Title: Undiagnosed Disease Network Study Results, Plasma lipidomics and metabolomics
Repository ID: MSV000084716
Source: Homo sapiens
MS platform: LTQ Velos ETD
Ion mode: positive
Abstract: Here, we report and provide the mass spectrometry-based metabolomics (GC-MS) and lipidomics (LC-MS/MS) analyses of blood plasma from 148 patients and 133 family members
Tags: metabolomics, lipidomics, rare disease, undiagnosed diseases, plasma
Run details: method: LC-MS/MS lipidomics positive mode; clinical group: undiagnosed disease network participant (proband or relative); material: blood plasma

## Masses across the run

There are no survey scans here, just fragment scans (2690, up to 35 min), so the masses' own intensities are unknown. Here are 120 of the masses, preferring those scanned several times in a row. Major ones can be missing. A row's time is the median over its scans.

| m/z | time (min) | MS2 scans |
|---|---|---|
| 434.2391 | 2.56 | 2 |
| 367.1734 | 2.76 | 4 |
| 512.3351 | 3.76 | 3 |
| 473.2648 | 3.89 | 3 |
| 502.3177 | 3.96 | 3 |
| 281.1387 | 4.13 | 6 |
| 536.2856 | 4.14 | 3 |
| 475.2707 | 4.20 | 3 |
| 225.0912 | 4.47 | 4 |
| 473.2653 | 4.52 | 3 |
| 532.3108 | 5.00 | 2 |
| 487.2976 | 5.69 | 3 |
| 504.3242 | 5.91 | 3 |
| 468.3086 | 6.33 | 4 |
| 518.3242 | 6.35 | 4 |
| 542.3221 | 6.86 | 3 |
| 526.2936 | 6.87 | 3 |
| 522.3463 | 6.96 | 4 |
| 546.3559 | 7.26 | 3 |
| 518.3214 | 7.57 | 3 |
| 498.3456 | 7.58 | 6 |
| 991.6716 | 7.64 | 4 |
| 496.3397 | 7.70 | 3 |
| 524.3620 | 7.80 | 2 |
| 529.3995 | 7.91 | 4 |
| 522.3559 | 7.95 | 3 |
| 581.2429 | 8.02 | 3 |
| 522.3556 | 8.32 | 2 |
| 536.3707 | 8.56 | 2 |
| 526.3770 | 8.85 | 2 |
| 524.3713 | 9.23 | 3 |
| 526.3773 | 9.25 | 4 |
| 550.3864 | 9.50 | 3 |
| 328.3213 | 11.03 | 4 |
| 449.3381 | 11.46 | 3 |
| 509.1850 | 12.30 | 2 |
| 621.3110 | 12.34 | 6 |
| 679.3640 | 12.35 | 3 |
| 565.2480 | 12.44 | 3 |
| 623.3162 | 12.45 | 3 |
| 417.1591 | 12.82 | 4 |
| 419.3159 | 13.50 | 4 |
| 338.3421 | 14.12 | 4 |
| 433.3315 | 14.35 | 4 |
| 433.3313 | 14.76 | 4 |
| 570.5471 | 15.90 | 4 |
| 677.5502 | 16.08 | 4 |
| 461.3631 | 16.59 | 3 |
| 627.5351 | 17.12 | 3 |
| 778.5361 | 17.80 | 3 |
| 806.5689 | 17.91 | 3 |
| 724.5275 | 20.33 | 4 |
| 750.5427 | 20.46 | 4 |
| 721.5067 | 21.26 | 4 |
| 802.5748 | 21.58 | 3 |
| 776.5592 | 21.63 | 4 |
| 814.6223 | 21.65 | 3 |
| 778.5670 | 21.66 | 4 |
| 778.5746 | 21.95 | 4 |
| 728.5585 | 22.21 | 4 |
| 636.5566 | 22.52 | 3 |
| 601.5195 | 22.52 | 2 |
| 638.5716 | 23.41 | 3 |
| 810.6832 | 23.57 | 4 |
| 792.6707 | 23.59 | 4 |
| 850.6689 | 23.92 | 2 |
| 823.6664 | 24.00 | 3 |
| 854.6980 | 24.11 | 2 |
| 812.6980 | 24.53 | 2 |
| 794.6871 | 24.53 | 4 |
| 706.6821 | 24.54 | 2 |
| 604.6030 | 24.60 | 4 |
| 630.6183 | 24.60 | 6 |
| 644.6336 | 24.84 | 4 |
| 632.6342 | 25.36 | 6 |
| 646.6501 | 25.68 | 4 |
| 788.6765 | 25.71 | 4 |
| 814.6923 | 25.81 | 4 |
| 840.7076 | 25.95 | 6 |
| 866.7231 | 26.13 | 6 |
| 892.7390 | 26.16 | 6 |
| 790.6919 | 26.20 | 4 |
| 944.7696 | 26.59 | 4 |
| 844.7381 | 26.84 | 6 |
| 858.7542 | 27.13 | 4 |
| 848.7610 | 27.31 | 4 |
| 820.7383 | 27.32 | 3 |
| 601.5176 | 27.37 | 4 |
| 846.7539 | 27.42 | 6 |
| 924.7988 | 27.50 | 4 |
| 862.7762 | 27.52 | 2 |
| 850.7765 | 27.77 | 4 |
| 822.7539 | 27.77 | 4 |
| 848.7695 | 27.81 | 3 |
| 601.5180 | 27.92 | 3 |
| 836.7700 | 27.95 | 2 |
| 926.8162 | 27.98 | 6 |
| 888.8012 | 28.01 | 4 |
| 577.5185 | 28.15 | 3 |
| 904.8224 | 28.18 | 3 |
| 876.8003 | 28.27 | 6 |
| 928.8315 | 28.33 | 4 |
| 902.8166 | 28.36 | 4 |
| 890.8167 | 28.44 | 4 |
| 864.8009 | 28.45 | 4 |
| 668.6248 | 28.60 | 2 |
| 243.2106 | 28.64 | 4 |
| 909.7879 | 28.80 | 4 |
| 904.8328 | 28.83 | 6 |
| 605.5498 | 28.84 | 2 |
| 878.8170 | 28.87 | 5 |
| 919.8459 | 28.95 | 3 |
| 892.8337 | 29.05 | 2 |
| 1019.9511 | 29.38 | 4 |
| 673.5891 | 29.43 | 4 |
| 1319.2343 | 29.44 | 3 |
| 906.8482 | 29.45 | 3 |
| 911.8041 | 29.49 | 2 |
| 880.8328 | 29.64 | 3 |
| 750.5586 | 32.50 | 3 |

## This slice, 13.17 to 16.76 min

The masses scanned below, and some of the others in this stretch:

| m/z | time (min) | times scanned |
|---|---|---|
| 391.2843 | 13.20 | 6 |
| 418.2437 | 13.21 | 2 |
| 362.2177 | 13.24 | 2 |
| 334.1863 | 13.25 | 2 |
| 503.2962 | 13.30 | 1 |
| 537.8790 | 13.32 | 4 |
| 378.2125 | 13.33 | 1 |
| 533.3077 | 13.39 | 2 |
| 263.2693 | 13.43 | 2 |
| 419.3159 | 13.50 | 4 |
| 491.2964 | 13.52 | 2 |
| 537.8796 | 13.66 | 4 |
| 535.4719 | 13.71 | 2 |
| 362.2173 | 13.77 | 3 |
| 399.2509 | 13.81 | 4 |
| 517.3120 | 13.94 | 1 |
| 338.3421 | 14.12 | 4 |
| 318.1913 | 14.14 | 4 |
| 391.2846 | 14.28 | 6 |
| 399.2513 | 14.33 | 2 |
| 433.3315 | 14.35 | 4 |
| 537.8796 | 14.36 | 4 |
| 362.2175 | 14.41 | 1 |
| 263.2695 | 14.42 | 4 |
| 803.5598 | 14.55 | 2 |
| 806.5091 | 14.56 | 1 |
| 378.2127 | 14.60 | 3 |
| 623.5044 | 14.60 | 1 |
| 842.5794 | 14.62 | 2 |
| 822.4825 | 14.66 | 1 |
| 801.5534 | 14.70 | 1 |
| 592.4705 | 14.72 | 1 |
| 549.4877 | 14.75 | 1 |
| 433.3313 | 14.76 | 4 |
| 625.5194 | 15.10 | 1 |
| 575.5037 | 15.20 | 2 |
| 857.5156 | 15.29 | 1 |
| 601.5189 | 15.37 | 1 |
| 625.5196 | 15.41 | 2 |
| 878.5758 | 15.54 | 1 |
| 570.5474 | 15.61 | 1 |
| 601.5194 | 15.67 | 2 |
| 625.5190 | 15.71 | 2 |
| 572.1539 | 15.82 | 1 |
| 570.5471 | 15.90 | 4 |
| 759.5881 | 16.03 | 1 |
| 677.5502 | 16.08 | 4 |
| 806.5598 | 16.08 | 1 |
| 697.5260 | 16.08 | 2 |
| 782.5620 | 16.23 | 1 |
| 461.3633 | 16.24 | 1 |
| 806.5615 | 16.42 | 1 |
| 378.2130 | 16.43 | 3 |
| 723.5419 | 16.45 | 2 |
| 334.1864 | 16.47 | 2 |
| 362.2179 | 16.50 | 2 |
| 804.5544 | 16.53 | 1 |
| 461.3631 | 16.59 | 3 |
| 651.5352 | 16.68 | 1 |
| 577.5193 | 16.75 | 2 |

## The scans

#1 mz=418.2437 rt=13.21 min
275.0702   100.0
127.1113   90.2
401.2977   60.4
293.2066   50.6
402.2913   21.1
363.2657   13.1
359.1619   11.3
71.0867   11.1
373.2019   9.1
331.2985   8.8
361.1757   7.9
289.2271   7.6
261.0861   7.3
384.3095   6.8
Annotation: Fragments with one fitting formula: 127.1113 C8H15O+. No formula scored well. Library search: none.

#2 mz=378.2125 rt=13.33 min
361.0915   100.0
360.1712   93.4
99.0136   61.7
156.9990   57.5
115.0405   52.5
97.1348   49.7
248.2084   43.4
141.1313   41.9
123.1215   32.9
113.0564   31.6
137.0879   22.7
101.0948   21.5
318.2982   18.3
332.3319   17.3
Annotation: Tentative composition C17H32NO8+. A better scan would help confirm this.

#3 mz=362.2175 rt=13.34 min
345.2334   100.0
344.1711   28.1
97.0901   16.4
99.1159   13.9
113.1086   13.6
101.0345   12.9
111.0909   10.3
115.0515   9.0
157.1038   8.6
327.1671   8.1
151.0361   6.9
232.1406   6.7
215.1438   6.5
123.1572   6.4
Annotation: Composition C17H32NO7+; not identified further. A better scan would help confirm this.

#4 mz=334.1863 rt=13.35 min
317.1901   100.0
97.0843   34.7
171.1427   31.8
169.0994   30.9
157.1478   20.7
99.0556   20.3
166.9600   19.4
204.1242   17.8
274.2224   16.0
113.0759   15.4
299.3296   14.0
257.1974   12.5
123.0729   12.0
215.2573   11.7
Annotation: Fragments with one fitting formula: 99.0556 C4H7N2O+. No formula scored well. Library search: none.

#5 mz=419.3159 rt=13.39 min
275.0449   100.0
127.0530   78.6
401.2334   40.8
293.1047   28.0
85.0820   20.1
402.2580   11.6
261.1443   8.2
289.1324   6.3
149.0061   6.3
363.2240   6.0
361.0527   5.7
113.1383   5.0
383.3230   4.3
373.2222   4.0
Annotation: Composition C26H43O4+; not identified further. A better scan would help confirm this. Some main peaks are unassigned, so the spectrum may be mixed.

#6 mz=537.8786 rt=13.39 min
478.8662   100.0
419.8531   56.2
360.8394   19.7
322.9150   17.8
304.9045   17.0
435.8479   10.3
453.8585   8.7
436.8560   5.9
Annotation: Reads as inorganic or metal-containing ion. Confidence 0.80.

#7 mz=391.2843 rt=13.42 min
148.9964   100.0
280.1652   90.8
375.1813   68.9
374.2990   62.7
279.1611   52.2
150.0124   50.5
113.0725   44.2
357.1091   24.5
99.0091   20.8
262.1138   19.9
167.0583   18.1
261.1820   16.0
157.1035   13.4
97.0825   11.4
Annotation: Tentative composition C24H39O4+. Some main peaks are unassigned, so the spectrum may be mixed.

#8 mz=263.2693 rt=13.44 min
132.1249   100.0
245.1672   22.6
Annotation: Tentative composition C14H35N2O2+. A better scan would help confirm this. Confidence 0.73.

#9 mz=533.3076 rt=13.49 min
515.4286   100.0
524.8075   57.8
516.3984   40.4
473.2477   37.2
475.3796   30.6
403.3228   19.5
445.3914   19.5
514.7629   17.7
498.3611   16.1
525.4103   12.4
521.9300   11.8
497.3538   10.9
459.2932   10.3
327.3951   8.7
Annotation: Tentative composition C28H46NaO8+. A better scan would help confirm this.

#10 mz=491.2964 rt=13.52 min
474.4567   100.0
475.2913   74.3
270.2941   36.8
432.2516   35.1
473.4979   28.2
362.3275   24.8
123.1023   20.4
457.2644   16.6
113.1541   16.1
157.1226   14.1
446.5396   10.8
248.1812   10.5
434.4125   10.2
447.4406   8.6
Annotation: Fragments with one fitting formula: 157.1226 C9H17O2+. No formula scored well. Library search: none.

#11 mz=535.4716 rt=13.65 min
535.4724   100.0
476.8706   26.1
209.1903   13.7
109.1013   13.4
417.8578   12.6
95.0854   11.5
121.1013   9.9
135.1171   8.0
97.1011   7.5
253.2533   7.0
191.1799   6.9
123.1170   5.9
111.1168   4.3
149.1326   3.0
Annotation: Tentative composition C34H63O4+. A better scan would help confirm this. Confidence 0.74.
Annotated peaks:
  95.0854 = C7H11+
  97.1011 = C7H13+
  109.1013 = C8H13+
  111.1168 = C8H15+
  121.1013 = C9H13+
  123.1170 = C9H15+
  135.1171 = C10H15+
  149.1326 = C11H17+
  191.1799 = C14H23+
  209.1903 = C14H25O+
  253.2533 = C17H33O+
  535.4724 = C34H63O4+ precursor

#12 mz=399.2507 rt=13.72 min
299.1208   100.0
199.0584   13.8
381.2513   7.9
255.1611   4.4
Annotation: Composition C18H40O7P+; not identified further. A better scan would help confirm this. Some main peaks are unassigned, so the spectrum may be mixed.

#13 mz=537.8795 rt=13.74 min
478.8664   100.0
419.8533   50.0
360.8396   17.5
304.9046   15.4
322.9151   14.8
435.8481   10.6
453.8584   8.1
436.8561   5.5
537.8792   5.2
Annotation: Reads as inorganic or metal-containing ion. Confidence 0.80.

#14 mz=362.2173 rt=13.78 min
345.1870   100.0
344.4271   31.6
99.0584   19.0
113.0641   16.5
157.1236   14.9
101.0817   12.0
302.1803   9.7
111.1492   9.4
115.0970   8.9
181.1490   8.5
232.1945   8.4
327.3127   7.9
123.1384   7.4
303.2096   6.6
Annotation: Composition C17H32NO7+; not identified further. A better scan would help confirm this.

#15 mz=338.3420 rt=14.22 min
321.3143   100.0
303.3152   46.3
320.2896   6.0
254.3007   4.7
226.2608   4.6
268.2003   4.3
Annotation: Composition C22H44NO+; not identified further. A better scan would help confirm this. Confidence 0.98.
Annotated peaks:
  321.3143 = C22H41O+

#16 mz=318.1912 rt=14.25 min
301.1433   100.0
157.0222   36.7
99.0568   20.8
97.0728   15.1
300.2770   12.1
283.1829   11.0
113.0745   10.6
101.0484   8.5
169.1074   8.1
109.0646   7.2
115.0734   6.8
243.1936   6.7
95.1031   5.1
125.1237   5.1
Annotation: Composition C15H28NO6+; not identified further. A better scan would help confirm this. Some main peaks are unassigned, so the spectrum may be mixed.

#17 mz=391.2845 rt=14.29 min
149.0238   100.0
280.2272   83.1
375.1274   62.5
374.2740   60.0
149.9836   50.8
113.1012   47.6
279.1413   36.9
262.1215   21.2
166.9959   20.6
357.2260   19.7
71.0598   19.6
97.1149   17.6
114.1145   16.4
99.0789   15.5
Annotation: Tentative composition C24H39O4+. Some main peaks are unassigned, so the spectrum may be mixed.

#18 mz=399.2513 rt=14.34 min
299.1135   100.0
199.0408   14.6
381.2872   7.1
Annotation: Composition C18H40O7P+; not identified further. A better scan would help confirm this. Some main peaks are unassigned, so the spectrum may be mixed.

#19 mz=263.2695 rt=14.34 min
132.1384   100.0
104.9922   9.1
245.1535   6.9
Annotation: Tentative composition C14H35N2O2+. Confidence 0.74.
Annotated peaks:
  132.1384 = C7H18NO+

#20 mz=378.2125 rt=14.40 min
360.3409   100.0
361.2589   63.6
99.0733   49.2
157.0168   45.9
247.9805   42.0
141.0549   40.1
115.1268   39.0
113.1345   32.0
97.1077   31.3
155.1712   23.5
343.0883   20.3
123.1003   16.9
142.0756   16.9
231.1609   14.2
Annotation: Fragments with one fitting formula: 141.0549 C7H9O3+. No formula scored well. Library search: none.

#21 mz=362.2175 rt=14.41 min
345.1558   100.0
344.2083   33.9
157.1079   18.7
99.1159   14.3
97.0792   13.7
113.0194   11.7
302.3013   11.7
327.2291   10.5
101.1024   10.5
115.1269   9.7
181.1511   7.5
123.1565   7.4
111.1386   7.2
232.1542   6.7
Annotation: Composition C17H32NO7+; not identified further. A better scan would help confirm this.

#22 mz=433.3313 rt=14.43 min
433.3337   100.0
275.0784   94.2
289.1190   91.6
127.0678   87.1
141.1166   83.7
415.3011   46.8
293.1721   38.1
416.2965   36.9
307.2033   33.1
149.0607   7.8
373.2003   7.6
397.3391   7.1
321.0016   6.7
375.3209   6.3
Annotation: Tentative composition C27H45O4+. A better scan would help confirm this. Some main peaks are unassigned, so the spectrum may be mixed.

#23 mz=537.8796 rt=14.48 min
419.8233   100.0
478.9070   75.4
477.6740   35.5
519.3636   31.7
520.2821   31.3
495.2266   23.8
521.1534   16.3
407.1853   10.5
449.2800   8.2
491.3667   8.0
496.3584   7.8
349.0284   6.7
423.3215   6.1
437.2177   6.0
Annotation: Reads as inorganic or metal-containing ion. A better scan would help confirm this. Confidence 0.78.

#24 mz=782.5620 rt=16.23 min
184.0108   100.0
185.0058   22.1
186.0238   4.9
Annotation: Tentative composition C44H79NO8P+. The selected precursor is its M+2 isotope peak.

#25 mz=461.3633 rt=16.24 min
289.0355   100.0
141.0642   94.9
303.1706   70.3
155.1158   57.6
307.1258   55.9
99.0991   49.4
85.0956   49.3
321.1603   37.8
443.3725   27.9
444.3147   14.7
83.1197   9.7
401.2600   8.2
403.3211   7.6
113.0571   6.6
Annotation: Tentative composition C29H49O4+. A better scan would help confirm this. Some main peaks are unassigned, so the spectrum may be mixed.

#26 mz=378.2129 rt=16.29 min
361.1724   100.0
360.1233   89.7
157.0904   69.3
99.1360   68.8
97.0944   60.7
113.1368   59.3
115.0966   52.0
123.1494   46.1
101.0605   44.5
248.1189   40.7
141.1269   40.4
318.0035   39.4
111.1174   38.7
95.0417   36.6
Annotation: Tentative composition C17H32NO8+. A better scan would help confirm this.

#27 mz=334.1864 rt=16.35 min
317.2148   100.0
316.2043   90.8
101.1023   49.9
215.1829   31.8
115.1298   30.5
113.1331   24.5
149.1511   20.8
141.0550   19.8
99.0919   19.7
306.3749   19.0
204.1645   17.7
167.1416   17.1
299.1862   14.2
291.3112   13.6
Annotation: Fragments with one fitting formula: 141.0550 C7H9O3+, 99.0919 C5H11N2+. No formula scored well. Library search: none.

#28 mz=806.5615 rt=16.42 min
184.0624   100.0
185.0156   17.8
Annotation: Tentative composition C46H79NO8P+. The selected precursor is its M+2 isotope peak.

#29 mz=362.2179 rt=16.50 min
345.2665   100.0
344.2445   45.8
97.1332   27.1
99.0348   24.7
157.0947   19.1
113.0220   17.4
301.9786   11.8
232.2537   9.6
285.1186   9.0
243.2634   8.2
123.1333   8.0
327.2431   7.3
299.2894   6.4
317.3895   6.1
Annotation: Composition C17H32NO7+; not identified further. A better scan would help confirm this. Some main peaks are unassigned, so the spectrum may be mixed.

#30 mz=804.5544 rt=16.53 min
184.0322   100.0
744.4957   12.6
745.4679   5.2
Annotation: Tentative composition C46H79NO8P+. A better scan would help confirm this.

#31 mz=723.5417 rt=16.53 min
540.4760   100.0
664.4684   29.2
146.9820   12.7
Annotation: Tentatively the lipid SM 34:2;O2 (C39H77N2O6P, [M+Na]+). Confidence 0.54.
Annotated peaks:
  146.9820 = C2H5NaO4P+
  540.4760 = C34H63NNaO2+
  664.4684 = C36H68NNaO6P+

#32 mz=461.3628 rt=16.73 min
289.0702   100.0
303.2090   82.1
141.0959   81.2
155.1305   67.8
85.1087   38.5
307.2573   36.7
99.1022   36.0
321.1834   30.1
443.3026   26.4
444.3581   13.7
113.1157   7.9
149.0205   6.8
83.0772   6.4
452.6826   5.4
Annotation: Tentative composition C29H49O4+. A better scan would help confirm this. Some main peaks are unassigned, so the spectrum may be mixed.

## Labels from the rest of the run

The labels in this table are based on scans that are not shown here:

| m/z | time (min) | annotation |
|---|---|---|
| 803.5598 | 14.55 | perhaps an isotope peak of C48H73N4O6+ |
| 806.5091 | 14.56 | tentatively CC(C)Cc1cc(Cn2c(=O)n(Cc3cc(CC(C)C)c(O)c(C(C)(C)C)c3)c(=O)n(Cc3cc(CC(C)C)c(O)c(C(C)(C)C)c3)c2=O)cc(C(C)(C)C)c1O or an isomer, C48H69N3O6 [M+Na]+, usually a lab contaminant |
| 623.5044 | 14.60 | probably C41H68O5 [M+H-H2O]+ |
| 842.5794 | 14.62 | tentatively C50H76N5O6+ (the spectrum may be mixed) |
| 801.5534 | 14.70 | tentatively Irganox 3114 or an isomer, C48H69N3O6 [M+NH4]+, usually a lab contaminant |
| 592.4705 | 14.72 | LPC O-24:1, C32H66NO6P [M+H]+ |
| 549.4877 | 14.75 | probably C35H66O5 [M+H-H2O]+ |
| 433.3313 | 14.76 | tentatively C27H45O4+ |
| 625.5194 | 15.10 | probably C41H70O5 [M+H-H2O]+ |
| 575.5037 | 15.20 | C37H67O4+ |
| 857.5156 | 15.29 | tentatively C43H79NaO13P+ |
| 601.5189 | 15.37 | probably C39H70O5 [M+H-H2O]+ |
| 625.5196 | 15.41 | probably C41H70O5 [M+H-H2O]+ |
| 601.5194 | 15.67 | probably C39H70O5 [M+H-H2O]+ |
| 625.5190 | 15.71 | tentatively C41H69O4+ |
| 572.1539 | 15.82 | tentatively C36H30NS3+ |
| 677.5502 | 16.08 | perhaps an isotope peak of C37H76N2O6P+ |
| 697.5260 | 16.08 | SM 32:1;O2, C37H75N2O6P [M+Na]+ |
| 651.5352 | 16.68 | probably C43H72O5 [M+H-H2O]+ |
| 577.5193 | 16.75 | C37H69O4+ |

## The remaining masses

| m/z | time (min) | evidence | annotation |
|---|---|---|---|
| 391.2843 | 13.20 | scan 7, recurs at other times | tentatively C24H39O4+ (the spectrum may be mixed) (perhaps background, or a peak's tail) |
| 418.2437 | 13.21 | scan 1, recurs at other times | unknown (perhaps background, or a peak's tail) |
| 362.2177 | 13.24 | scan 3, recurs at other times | probably C17H32NO7+ (perhaps background, or a peak's tail) |
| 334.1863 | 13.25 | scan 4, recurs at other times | unknown (perhaps background, or a peak's tail) |
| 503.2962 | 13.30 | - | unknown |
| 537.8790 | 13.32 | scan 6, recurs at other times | probably an inorganic or metal-containing ion (perhaps background, or a peak's tail) |
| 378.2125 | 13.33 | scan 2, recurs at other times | tentatively C17H32NO8+ (perhaps background, or a peak's tail) |
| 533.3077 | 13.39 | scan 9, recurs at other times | tentatively C28H46NaO8+ (perhaps background, or a peak's tail) |
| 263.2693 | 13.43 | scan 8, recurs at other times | tentatively C14H35N2O2+ (perhaps background, or a peak's tail) |
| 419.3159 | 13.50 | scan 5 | probably C26H43O4+ (the spectrum may be mixed) |
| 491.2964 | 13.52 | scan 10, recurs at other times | unknown (perhaps background, or a peak's tail) |
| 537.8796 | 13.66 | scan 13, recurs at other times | probably an inorganic or metal-containing ion (perhaps background, or a peak's tail) |
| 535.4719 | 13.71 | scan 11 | tentatively C34H63O4+ |
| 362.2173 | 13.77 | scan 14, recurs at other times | probably C17H32NO7+ (perhaps background, or a peak's tail) |
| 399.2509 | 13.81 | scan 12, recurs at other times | probably C18H40O7P+ (the spectrum may be mixed) (perhaps background, or a peak's tail) |
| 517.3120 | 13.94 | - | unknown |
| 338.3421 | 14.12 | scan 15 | probably C22H44NO+ |
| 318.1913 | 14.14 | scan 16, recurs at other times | probably C15H28NO6+ (the spectrum may be mixed) (perhaps background, or a peak's tail) |
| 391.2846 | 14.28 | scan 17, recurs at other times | tentatively C24H39O4+ (the spectrum may be mixed) (perhaps background, or a peak's tail) |
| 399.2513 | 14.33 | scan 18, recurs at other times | probably C18H40O7P+ (the spectrum may be mixed) (perhaps background, or a peak's tail) |
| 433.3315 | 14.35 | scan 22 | tentatively C27H45O4+ (the spectrum may be mixed) |
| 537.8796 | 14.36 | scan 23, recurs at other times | probably an inorganic or metal-containing ion (perhaps background, or a peak's tail) |
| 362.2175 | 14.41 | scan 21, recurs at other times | probably C17H32NO7+ (perhaps background, or a peak's tail) |
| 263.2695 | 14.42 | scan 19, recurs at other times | tentatively C14H35N2O2+ (perhaps background, or a peak's tail) |
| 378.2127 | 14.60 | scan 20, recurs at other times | unknown (perhaps background, or a peak's tail) |
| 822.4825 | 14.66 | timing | probably [M+K]+ of the molecule that gives 801.5534 (tentatively Irganox 3114 or an isomer), usually a lab contaminant |
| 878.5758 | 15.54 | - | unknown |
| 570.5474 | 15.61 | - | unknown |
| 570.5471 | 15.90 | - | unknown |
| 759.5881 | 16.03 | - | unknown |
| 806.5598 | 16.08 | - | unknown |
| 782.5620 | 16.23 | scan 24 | perhaps an isotope peak of C44H79NO8P+ |
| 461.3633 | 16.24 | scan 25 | tentatively C29H49O4+ (the spectrum may be mixed) |
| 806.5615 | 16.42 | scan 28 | perhaps an isotope peak of C46H79NO8P+ |
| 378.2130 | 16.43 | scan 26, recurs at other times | tentatively C17H32NO8+ (perhaps background, or a peak's tail) |
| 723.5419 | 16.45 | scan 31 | tentatively SM 34:2;O2, C39H77N2O6P [M+Na]+ |
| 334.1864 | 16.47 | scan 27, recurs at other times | unknown (perhaps background, or a peak's tail) |
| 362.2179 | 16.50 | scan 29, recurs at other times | probably C17H32NO7+ (the spectrum may be mixed) (perhaps background, or a peak's tail) |
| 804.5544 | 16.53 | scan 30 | tentatively C46H79NO8P+ |
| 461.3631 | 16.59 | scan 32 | tentatively C29H49O4+ (the spectrum may be mixed) |

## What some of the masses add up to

- At 14.70 min, 2 masses probably come from one molecule, tentatively Irganox 3114 or an isomer (C48H69N3O6), usually a lab contaminant: 801.5534 [M+NH4]+ and 822.4825 [M+K]+.